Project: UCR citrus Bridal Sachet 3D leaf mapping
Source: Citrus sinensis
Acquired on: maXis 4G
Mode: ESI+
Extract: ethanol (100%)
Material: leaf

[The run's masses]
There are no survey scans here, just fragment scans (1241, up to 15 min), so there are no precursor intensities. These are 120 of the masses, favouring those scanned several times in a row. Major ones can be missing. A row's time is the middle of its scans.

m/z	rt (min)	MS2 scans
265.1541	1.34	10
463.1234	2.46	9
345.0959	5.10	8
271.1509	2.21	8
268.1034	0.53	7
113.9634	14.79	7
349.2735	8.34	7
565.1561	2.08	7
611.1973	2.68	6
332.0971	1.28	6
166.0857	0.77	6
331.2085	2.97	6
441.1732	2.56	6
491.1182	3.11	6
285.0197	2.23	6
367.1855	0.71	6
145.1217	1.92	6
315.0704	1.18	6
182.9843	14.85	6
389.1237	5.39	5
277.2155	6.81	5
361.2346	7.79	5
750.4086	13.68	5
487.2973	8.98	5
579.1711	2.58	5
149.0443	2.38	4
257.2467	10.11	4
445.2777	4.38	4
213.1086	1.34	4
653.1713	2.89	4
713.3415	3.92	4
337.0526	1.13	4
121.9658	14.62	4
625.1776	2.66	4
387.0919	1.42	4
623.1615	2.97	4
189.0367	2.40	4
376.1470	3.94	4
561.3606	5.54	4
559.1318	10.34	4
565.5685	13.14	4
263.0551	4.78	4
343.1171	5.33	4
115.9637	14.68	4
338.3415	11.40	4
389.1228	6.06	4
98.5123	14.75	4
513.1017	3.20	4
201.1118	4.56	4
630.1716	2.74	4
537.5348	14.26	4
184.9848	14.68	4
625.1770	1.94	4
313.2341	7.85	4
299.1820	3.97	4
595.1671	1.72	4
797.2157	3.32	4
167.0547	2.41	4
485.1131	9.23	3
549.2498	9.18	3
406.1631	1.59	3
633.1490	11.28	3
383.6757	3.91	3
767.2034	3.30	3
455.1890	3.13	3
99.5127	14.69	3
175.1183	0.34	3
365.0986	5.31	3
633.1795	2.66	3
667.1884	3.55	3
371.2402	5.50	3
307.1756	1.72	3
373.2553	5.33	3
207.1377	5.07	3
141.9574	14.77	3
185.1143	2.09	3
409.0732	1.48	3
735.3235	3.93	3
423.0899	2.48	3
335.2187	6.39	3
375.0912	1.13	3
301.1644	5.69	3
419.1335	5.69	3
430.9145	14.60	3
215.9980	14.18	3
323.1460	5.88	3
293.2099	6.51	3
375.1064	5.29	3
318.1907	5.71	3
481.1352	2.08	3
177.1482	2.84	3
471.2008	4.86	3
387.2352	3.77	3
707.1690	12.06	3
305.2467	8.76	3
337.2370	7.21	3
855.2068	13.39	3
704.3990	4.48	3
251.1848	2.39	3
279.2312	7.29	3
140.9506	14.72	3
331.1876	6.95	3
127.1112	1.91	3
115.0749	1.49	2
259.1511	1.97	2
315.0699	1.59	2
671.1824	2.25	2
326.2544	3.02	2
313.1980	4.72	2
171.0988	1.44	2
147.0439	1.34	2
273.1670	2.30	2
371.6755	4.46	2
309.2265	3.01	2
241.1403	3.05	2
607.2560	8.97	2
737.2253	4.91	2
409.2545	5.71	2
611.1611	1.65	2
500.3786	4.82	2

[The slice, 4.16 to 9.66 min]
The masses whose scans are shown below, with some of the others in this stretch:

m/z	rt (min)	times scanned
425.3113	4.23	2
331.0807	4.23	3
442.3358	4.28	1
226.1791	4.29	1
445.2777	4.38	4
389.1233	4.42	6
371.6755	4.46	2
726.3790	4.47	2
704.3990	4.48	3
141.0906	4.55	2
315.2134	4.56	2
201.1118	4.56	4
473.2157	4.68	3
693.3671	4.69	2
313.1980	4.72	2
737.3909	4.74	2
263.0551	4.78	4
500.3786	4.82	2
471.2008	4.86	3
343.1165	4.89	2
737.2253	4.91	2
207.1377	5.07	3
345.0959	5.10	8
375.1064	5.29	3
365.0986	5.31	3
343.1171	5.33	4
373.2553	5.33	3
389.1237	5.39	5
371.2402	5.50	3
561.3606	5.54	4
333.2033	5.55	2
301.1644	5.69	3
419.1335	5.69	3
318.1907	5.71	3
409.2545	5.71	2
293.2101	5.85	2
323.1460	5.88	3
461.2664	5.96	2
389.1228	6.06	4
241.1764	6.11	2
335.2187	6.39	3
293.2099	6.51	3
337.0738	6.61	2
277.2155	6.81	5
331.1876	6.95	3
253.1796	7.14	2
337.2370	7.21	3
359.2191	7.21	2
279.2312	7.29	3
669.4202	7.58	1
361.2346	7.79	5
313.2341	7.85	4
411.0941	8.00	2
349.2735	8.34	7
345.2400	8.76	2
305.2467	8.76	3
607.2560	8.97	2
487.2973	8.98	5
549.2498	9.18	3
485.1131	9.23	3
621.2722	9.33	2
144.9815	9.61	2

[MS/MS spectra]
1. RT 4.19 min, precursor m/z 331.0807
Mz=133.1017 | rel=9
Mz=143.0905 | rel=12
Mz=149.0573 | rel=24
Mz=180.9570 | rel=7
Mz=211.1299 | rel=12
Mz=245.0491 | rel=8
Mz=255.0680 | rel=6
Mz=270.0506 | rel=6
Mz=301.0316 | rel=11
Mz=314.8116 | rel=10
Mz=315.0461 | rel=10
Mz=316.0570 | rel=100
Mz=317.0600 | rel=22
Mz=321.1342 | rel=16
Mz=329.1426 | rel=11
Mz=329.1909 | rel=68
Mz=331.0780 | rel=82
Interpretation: Composition C17H15O7+; not identified further.

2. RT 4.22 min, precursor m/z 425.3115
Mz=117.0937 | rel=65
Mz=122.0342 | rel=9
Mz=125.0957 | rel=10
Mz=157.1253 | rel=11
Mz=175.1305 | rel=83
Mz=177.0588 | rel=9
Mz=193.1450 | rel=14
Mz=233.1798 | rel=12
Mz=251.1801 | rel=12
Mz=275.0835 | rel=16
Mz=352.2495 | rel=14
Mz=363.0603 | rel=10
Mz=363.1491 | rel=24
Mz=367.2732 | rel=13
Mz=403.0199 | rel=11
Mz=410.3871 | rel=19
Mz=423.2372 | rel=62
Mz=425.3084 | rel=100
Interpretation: Best ion formula, uncertain: C21H45O8+. Some main peaks are unassigned, so the spectrum may be mixed.

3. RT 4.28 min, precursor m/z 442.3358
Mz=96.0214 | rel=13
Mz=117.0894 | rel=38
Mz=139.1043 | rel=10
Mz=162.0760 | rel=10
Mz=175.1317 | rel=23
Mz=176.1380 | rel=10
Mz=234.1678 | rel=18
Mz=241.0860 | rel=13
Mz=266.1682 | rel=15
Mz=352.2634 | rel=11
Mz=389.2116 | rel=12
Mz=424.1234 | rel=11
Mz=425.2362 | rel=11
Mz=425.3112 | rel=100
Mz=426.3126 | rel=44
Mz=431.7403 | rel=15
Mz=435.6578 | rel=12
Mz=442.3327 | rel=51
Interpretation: [M+NH4]+ of C21H44O8; a weak lead is PPG (7), CC(O)COC(C)COC(C)COC(C)COC(C)COC(C)COC(C)CO or something close to it. A better scan would help confirm this. (p = 0.54).
Peak formulas, by exact mass:
117.0894 = C6H13O2+
162.0760 = C6H12NO4+
175.1317 = C9H19O3+
234.1678 = C11H24NO4+
425.3112 = C21H45O8+ (loss of NH3)
442.3327 = C21H48NO8+ precursor
Chance of each structure for C21H44O8 [M+NH4]+:
PPG (7), CC(O)COC(C)COC(C)COC(C)COC(C)COC(C)COC(C)CO 0.21
OCCCOCCCOCCCOCCCOCCCOCCCOCCCO 0.09
CC(O)COCC(C)OCC(C)OCC(C)OCC(C)OCC(C)OCC(C)O 0.04
something else 0.66

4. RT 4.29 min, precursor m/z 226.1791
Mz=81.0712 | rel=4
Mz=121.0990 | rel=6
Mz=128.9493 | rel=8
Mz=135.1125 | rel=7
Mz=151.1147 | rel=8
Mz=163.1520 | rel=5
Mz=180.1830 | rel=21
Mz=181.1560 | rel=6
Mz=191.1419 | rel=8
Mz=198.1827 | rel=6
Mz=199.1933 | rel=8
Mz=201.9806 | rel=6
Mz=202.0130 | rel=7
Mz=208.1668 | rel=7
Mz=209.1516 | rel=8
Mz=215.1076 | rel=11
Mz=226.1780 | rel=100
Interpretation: Best ion formula, uncertain: C13H24NO2+. A better scan would help confirm this.

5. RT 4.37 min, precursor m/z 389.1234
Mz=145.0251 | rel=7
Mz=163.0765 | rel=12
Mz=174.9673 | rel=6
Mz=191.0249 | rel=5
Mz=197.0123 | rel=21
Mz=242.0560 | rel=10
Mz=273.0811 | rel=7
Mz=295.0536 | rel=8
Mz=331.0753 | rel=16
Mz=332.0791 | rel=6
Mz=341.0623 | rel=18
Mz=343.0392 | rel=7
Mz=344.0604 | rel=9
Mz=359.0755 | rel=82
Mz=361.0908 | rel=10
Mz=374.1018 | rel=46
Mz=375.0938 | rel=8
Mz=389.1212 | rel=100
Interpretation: Likely formula C20H20O8 ([M+H]+, ion C20H21O8+). (p = 0.89).
Peak formulas, by exact mass:
341.0623 = C18H13O7+
359.0755 = C18H15O8+ (loss of C2H6)
361.0908 = C18H17O8+ (loss of C2H4)
389.1212 = C20H21O8+ precursor

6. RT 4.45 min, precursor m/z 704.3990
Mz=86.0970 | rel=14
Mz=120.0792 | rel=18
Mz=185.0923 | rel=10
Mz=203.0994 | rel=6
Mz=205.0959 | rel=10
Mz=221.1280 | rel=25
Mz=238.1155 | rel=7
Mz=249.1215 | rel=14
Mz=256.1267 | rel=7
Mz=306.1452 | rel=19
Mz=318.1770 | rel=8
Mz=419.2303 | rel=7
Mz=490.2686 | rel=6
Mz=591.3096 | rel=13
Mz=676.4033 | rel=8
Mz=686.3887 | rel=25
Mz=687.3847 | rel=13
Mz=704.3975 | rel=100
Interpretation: Likely formula C34H53N7O9 ([M+H]+, ion C34H54N7O9+). (p = 0.83). Class: Carboxylic acids and derivatives. A better scan would help confirm this.
Peak formulas, by exact mass:
86.0970 = C5H12N+
120.0792 = C8H10N+
185.0923 = C8H13N2O3+
205.0959 = C11H13N2O2+
221.1280 = C12H17N2O2+
249.1215 = C13H17N2O3+
591.3096 = C28H43N6O8+ (loss of C6H11NO)
676.4033 = C33H54N7O8+ (loss of CO)
686.3887 = C34H52N7O8+ (loss of H2O)
704.3975 = C34H54N7O9+ precursor

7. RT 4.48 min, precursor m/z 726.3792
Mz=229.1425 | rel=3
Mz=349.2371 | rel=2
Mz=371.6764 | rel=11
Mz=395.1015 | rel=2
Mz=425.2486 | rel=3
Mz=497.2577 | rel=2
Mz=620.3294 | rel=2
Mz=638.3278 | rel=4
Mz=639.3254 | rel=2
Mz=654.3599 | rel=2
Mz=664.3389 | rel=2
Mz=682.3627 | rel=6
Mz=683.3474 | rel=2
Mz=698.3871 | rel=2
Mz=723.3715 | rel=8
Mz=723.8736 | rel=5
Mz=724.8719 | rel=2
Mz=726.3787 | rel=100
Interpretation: Comes out with scan 6, and the two masses fit one molecule, C34H53N7O9, as [M+H]+ there and [M+Na]+ here. So this ion is probably C34H53N7NaO9+.
Peak formulas, by exact mass:
698.3871 = C33H53N7NaO8+ (loss of CO)
726.3787 = C34H53N7NaO9+ precursor

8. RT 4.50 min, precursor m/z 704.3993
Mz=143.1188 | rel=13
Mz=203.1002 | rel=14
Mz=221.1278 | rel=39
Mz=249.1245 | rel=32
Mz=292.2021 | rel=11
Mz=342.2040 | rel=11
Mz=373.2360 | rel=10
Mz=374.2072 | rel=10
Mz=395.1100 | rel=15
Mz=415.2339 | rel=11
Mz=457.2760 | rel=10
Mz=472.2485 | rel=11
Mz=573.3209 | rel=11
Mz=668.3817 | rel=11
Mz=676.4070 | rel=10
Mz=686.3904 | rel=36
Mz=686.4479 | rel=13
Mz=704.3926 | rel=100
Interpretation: Likely formula C34H53N7O9 ([M+H]+, ion C34H54N7O9+). (p = 0.83). Class: Carboxylic acids and derivatives. A better scan would help confirm this.
Peak formulas, by exact mass:
143.1188 = C7H15N2O+
221.1278 = C12H17N2O2+
395.1100 = C17H19N2O9+
686.3904 = C34H52N7O8+ (loss of H2O)
704.3926 = C34H54N7O9+ precursor

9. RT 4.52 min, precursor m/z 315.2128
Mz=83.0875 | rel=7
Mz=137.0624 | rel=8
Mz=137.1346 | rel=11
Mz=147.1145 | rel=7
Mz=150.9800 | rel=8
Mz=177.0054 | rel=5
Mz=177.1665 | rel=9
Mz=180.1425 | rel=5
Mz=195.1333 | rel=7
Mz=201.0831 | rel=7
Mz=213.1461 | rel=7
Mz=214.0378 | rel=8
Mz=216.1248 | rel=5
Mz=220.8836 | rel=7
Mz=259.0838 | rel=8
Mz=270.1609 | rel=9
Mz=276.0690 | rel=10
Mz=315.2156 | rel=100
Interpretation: Composition C15H32NaO5+; not identified further. This ion alone may not settle the call.

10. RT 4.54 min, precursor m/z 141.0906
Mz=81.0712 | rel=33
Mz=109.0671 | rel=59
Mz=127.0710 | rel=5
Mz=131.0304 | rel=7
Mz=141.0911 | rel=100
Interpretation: Composition C8H13O2+; not identified further. A better scan would help confirm this.

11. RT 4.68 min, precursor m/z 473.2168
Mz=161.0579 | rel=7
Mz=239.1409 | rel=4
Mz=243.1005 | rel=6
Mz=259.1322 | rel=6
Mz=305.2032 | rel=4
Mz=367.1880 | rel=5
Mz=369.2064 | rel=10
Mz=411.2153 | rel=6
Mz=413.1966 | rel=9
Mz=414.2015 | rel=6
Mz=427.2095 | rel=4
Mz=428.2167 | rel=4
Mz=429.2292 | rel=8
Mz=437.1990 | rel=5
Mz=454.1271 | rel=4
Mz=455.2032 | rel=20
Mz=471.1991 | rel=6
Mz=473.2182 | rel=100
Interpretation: Best ion formula, uncertain: C26H33O8+. (p = 0.83).
Peak formulas, by exact mass:
161.0579 = C10H9O2+
239.1409 = C17H19O+
243.1005 = C15H15O3+
259.1322 = C16H19O3+
367.1880 = C23H27O4+ (loss of C3H6O4)
369.2064 = C23H29O4+ (loss of C3H4O4)
411.2153 = C25H31O5+ (loss of CH2O3)
413.1966 = C24H29O6+ (loss of C2H4O2)
427.2095 = C25H31O6+ (loss of CH2O2)
429.2292 = C25H33O6+ (loss of CO2)
455.2032 = C26H31O7+ (loss of H2O)
473.2182 = C26H33O8+ precursor

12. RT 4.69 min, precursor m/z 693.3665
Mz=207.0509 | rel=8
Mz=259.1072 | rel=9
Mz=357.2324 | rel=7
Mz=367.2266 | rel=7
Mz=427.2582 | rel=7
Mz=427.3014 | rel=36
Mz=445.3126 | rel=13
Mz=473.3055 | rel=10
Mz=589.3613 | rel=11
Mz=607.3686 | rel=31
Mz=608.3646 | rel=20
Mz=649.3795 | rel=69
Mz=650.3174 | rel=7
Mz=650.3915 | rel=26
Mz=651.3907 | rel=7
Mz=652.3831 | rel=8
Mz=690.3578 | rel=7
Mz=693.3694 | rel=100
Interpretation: Best ion formula, uncertain: C33H57O15+. This ion alone may not settle the call. (p = 0.68).
Peak formulas, by exact mass:
207.0509 = C7H11O7+
367.2266 = C24H31O3+
427.3014 = C24H43O6+
445.3126 = C24H45O7+
473.3055 = C25H45O8+
589.3613 = C30H53O11+ (loss of C3H4O4)
607.3686 = C30H55O12+ (loss of C3H2O3)
649.3795 = C32H57O13+ (loss of CO2)
693.3694 = C33H57O15+ precursor

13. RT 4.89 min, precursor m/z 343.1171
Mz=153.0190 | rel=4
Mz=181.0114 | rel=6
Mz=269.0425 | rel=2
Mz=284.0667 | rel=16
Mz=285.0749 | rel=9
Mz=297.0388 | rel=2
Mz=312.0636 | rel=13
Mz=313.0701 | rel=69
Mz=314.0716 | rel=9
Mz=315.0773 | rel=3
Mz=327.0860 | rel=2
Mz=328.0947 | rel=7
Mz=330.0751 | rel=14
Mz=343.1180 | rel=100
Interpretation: C19H18O6, [M+H]+: 6-Demethoxytangeretin or an isomer (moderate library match). COc1ccc(-c2cc(=O)c3c(OC)cc(OC)c(OC)c3o2)cc1.
Peak formulas, by exact mass:
153.0190 = C7H5O4+ (loss of C12H14O2)
181.0114 = C8H5O5+ (loss of C11H14O)
285.0749 = C16H13O5+ (loss of C3H6O)
313.0701 = C17H13O6+ (loss of C2H6)
327.0860 = C18H15O6+ (loss of CH4)
343.1180 = C19H19O6+ precursor

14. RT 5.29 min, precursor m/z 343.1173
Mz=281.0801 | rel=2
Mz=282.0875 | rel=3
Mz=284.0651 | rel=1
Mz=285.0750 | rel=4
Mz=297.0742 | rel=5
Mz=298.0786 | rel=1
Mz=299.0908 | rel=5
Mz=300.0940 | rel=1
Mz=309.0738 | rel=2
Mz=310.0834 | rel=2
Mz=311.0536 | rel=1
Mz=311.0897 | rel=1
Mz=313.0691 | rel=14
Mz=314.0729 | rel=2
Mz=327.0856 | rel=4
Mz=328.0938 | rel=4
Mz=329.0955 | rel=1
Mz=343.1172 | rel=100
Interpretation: Neutral formula C19H18O6 ([M+H]+); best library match Scutellarein tetramethyl ether, SMILES COc1ccc(-c2cc(=O)c3c(OC)c(OC)c(OC)cc3o2)cc1.
Peak formulas, by exact mass:
281.0801 = C17H13O4+ (loss of C2H6O2)
285.0750 = C16H13O5+ (loss of C3H6O)
297.0742 = C17H13O5+ (loss of C2H6O)
299.0908 = C17H15O5+ (loss of C2H4O)
309.0738 = C18H13O5+
311.0897 = C18H15O5+ (loss of CH4O)
313.0691 = C17H13O6+ (loss of C2H6)
327.0856 = C18H15O6+ (loss of CH4)
343.1172 = C19H19O6+ precursor

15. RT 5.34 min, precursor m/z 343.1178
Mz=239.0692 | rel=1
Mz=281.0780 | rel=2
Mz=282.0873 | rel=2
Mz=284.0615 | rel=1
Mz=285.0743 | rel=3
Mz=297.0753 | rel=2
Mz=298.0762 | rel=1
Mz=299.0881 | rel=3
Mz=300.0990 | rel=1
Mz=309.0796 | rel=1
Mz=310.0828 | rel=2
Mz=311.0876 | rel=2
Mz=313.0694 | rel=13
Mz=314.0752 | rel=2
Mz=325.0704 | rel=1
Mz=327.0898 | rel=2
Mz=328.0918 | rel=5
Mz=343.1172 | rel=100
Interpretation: Level 3: C19H18O6 | [M+H]+ | Scutellarein tetramethyl ether or isomer | COc1ccc(-c2cc(=O)c3c(OC)c(OC)c(OC)cc3o2)cc1.
Peak formulas, by exact mass:
239.0692 = C15H11O3+ (loss of C4H8O3)
281.0780 = C17H13O4+ (loss of C2H6O2)
285.0743 = C16H13O5+ (loss of C3H6O)
297.0753 = C17H13O5+ (loss of C2H6O)
299.0881 = C17H15O5+ (loss of C2H4O)
311.0876 = C18H15O5+ (loss of CH4O)
313.0694 = C17H13O6+ (loss of C2H6)
343.1172 = C19H19O6+ precursor

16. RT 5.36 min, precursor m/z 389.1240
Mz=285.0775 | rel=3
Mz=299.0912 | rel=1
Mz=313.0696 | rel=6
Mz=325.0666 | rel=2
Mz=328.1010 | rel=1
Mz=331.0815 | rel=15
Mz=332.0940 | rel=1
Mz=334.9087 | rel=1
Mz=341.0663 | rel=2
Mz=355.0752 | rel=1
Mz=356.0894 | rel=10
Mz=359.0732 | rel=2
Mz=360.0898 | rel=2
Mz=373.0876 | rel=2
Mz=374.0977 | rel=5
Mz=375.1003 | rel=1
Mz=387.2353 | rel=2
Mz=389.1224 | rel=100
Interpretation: C20H20O8, [M+H]+: Artemetin or an isomer (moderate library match). COc1ccc(-c2oc3cc(OC)c(OC)c(O)c3c(=O)c2OC)cc1OC.
Peak formulas, by exact mass:
285.0775 = C16H13O5+ (loss of C4H8O3)
299.0912 = C17H15O5+ (loss of C3H6O3)
313.0696 = C17H13O6+ (loss of C3H8O2)
325.0666 = C18H13O6+
331.0815 = C17H15O7+ (loss of C3H6O)
341.0663 = C18H13O7+
359.0732 = C18H15O8+ (loss of C2H6)
373.0876 = C19H17O8+ (loss of CH4)
389.1224 = C20H21O8+ precursor

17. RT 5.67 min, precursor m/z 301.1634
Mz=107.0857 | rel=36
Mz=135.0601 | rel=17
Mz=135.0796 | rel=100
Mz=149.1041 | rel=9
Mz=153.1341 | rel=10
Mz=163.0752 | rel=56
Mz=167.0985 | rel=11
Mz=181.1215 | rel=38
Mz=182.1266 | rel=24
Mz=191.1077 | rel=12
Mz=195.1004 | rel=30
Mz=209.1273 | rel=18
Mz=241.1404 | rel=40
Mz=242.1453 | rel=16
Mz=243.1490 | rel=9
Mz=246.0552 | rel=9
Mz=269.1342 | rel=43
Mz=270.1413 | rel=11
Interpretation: Likely formula C15H24O6 ([M+H]+, ion C15H25O6+). (p = 0.92).
Peak formulas, by exact mass:
107.0857 = C8H11+ (loss of C7H14O6)
135.0796 = C9H11O+ (loss of C6H14O5)
163.0752 = C10H11O2+
181.1215 = C11H17O2+ (loss of C4H8O4)
191.1077 = C12H15O2+
195.1004 = C11H15O3+ (loss of C4H10O3)
241.1404 = C13H21O4+ (loss of C2H4O2)

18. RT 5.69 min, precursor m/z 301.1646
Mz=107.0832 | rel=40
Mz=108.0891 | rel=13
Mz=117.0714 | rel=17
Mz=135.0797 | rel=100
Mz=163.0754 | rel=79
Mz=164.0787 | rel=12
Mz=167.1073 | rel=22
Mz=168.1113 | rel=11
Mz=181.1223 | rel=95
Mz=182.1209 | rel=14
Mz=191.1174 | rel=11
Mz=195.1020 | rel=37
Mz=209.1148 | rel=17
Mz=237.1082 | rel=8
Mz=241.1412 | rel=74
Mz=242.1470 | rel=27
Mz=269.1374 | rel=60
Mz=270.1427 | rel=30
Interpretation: Likely formula C15H24O6 ([M+H]+, ion C15H25O6+). (p = 0.96).
Peak formulas, by exact mass:
135.0797 = C9H11O+ (loss of C6H14O5)
163.0754 = C10H11O2+
167.1073 = C10H15O2+ (loss of C5H10O4)
181.1223 = C11H17O2+ (loss of C4H8O4)
195.1020 = C11H15O3+ (loss of C4H10O3)
209.1148 = C12H17O3+ (loss of C3H8O3)
241.1412 = C13H21O4+ (loss of C2H4O2)
269.1374 = C14H21O5+ (loss of CH4O)

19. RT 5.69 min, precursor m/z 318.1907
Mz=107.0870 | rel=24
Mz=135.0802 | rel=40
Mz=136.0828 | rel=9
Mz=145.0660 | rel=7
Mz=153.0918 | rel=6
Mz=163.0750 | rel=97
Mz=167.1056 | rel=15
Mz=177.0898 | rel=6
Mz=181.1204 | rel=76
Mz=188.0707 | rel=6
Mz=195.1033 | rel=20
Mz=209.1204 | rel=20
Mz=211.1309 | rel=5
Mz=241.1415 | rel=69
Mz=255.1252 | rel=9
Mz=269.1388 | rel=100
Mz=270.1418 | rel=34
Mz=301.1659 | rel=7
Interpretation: Comes out with scan 17, and the two masses fit one molecule, C15H24O6, as [M+H]+ there and [M+NH4]+ here. So this ion is probably C15H28NO6+.
Peak formulas, by exact mass:
135.0802 = C9H11O+
153.0918 = C9H13O2+ (loss of C6H15NO4)
163.0750 = C10H11O2+
167.1056 = C10H15O2+ (loss of C5H13NO4)
181.1204 = C11H17O2+ (loss of C4H11NO4)
211.1309 = C12H19O3+ (loss of C3H9NO3)
241.1415 = C13H21O4+ (loss of C2H7NO2)
269.1388 = C14H21O5+
301.1659 = C15H25O6+ (loss of NH3)

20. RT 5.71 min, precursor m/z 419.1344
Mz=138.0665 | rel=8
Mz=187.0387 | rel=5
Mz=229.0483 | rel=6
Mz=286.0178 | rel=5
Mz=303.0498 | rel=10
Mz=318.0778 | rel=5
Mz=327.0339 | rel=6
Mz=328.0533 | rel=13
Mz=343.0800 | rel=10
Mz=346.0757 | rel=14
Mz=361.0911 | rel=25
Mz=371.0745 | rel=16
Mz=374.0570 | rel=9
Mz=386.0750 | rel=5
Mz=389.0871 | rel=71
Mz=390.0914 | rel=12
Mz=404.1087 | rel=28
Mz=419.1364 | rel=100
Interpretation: Likely formula C21H22O9 ([M+H]+, ion C21H23O9+). (p = 1.00).
Peak formulas, by exact mass:
187.0387 = C11H7O3+
229.0483 = C13H9O4+ (loss of C8H14O5)
303.0498 = C15H11O7+ (loss of C6H12O2)
343.0800 = C18H15O7+ (loss of C3H8O2)
361.0911 = C18H17O8+ (loss of C3H6O)
371.0745 = C19H15O8+
389.0871 = C19H17O9+ (loss of C2H6)
419.1364 = C21H23O9+ precursor
Chance of each structure for C21H22O9 [M+H]+:
Natsudaidain, COc1ccc(-c2oc3c(OC)c(OC)c(OC)c(OC)c3c(=O)c2O)cc1OC 0.27
COc1ccc(-c2oc3c(OC)c(OC)c(OC)c(O)c3c(=O)c2OC)cc1OC 0.06
7-Hydroxy-3,3',4',5,6,8-hexamethoxyflavone, COc1ccc(-c2oc3c(OC)c(O)c(OC)c(OC)c3c(=O)c2OC)cc1OC 0.03
something else 0.64

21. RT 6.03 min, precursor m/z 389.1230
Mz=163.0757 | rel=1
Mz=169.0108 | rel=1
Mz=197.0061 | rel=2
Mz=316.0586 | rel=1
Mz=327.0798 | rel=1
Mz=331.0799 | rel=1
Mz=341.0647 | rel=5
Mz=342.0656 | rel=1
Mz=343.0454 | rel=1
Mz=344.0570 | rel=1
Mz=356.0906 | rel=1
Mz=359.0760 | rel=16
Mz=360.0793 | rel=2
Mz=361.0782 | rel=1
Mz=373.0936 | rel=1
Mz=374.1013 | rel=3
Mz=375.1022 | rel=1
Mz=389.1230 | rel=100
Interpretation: Putatively 5-Demethylnobiletin (C20H20O8, [M+H]+): COc1ccc(-c2cc(=O)c3c(O)c(OC)c(OC)c(OC)c3o2)cc1OC.
Peak formulas, by exact mass:
163.0757 = C10H11O2+
197.0061 = C8H5O6+ (loss of C12H16O2)
331.0799 = C17H15O7+ (loss of C3H6O)
341.0647 = C18H13O7+
359.0760 = C18H15O8+ (loss of C2H6)
373.0936 = C19H17O8+ (loss of CH4)
389.1230 = C20H21O8+ precursor

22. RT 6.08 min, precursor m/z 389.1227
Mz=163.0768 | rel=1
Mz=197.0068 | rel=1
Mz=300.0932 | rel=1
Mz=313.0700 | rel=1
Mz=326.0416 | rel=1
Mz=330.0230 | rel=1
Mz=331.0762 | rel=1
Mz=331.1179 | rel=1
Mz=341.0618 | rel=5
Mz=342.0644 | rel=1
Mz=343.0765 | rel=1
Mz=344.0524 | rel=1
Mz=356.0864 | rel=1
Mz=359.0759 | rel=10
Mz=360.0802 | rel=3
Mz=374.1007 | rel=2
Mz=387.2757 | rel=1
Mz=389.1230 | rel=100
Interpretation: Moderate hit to 5-Demethylnobiletin, COc1ccc(-c2cc(=O)c3c(O)c(OC)c(OC)c(OC)c3o2)cc1OC; C20H20O8 as [M+H]+. The formula is firmer than the structure.
Peak formulas, by exact mass:
197.0068 = C8H5O6+ (loss of C12H16O2)
313.0700 = C17H13O6+ (loss of C3H8O2)
341.0618 = C18H13O7+
359.0759 = C18H15O8+ (loss of C2H6)
389.1230 = C20H21O8+ precursor

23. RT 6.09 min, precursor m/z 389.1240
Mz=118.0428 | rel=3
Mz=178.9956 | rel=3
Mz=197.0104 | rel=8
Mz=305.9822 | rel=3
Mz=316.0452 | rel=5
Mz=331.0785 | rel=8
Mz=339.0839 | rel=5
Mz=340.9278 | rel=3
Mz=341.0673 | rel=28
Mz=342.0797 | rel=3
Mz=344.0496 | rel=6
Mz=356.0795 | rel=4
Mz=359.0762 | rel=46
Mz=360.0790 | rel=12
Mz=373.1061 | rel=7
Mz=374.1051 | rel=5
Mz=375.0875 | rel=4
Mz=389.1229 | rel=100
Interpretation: Likely formula C20H20O8 ([M+H]+, ion C20H21O8+). (p = 0.90). Class: Flavonoids.
Peak formulas, by exact mass:
331.0785 = C17H15O7+ (loss of C3H6O)
339.0839 = C19H15O6+
341.0673 = C18H13O7+
359.0762 = C18H15O8+ (loss of C2H6)
389.1229 = C20H21O8+ precursor
Chance of each structure for C20H20O8 [M+H]+:
UNII-8YB4C23QVN, COc1ccc(-c2cc(=O)c3c(OC)c(OC)c(O)c(OC)c3o2)cc1OC 0.19
4'-hydroxy-3',5,6,7,8-pentamethoxyflavone, COc1cc(-c2cc(=O)c3c(OC)c(OC)c(OC)c(OC)c3o2)ccc1O 0.08
5-Demethylnobiletin, COc1ccc(-c2cc(=O)c3c(O)c(OC)c(OC)c(OC)c3o2)cc1OC 0.08
COc1ccc(-c2cc(=O)c3c(OC)c(OC)c(OC)c(O)c3o2)cc1OC 0.06
something else 0.59

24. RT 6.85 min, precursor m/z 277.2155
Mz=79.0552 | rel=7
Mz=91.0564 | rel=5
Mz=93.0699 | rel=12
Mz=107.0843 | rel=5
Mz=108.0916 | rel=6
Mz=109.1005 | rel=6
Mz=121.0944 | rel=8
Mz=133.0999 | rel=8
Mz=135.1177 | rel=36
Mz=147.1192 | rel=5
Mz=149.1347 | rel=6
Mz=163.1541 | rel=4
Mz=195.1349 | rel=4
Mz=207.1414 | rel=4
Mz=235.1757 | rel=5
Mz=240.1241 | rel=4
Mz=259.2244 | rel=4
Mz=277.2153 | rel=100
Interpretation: Composition C18H29O2+; not identified further. (p = 0.91).
Peak formulas, by exact mass:
79.0552 = C6H7+ (loss of C12H22O2)
93.0699 = C7H9+ (loss of C11H20O2)
107.0843 = C8H11+ (loss of C10H18O2)
109.1005 = C8H13+ (loss of C10H16O2)
133.0999 = C10H13+ (loss of C8H16O2)
135.1177 = C10H15+ (loss of C8H14O2)
277.2153 = C18H29O2+ precursor

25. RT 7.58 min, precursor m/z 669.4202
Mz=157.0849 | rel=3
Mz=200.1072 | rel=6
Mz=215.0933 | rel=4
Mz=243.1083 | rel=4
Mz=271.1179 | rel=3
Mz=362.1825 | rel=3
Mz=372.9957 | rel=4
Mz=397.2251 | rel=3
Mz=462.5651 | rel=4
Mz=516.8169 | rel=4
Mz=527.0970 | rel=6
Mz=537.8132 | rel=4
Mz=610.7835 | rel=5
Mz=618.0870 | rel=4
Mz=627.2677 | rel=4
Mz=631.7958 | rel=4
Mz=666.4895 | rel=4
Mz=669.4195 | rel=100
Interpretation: Best ion formula, uncertain: C34H62NaO11+. This ion alone may not settle the call.

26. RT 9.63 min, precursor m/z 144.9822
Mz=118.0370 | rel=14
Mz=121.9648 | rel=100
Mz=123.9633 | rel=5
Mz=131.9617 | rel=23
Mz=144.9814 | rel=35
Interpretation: Best ion formula, uncertain: C5H2N2NaS+. A better scan would help confirm this. Some main peaks are unassigned, so the spectrum may be mixed.

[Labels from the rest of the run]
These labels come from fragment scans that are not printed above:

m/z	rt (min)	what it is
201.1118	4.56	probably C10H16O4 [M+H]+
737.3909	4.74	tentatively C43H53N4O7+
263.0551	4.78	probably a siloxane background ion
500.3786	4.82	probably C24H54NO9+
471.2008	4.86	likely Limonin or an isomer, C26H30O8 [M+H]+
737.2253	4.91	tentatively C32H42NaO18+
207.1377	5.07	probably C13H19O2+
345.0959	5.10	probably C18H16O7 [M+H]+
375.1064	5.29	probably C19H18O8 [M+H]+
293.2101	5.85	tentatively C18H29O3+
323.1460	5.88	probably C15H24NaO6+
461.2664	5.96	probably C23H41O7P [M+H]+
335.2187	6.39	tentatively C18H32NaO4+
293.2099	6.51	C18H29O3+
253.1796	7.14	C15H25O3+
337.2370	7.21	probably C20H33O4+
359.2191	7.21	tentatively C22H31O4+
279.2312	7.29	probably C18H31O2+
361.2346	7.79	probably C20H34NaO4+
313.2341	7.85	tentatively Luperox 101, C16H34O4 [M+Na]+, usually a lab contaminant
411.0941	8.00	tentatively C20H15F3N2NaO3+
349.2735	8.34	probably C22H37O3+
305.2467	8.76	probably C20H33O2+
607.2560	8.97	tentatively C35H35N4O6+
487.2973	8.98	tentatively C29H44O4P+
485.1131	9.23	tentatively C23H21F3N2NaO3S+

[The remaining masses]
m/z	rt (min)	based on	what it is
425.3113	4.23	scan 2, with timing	probably [M+H]+ of the molecule that gives 442.3358 (tentatively PPG (7) or an isomer), usually a lab contaminant
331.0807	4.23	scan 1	probably C17H15O7+
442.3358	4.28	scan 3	tentatively PPG (7) or an isomer, C21H44O8 [M+NH4]+, usually a lab contaminant
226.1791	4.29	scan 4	tentatively C13H24NO2+
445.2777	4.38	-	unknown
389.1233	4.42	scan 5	probably C20H20O8 [M+H]+
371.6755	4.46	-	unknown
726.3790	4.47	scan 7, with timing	probably [M+Na]+ of the molecule that gives 704.3990 (C34H53N7O9)
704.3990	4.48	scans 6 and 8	probably C34H53N7O9 [M+H]+
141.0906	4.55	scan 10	probably C8H13O2+
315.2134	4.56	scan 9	probably C15H32NaO5+
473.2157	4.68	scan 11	tentatively C26H33O8+
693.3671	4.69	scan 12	tentatively C33H57O15+
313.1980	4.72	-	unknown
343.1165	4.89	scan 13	tentatively 6-Demethoxytangeretin or an isomer, C19H18O6 [M+H]+
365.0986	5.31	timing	probably [M+Na]+ of the molecule that gives 343.1171 (putatively Scutellarein tetramethyl ether)
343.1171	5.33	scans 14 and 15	putatively Scutellarein tetramethyl ether, C19H18O6 [M+H]+
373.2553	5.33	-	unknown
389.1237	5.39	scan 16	tentatively Artemetin or an isomer, C20H20O8 [M+H]+
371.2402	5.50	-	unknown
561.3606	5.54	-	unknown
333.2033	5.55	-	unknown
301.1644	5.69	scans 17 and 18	probably C15H24O6 [M+H]+
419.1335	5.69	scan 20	probably C21H22O9 [M+H]+
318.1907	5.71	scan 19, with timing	probably [M+NH4]+ of the molecule that gives 301.1644 (C15H24O6)
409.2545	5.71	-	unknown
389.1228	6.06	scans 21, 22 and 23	putatively 5-Demethylnobiletin, C20H20O8 [M+H]+
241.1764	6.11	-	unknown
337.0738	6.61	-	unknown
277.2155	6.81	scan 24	C18H29O2+
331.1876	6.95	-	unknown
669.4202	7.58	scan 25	tentatively C34H62NaO11+
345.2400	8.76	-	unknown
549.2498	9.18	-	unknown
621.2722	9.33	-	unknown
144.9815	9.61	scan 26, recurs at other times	tentatively C5H2N2NaS+ (the spectrum may be mixed) (perhaps background, or a peak's tail)

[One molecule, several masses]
- At 4.28 min, 2 masses probably come from one molecule, tentatively PPG (7) or an isomer (C21H44O8), usually a lab contaminant: 442.3358 [M+NH4]+ and 425.3113 [M+H]+.
- At 4.48 min, 2 masses probably come from one molecule, C34H53N7O9: 704.3990 [M+H]+ and 726.3790 [M+Na]+.
- At 5.33 min, 2 masses probably come from one molecule, putatively Scutellarein tetramethyl ether (C19H18O6): 343.1171 [M+H]+ and 365.0986 [M+Na]+.
- At 5.69 min, 2 masses probably come from one molecule, C15H24O6: 301.1644 [M+H]+ and 318.1907 [M+NH4]+.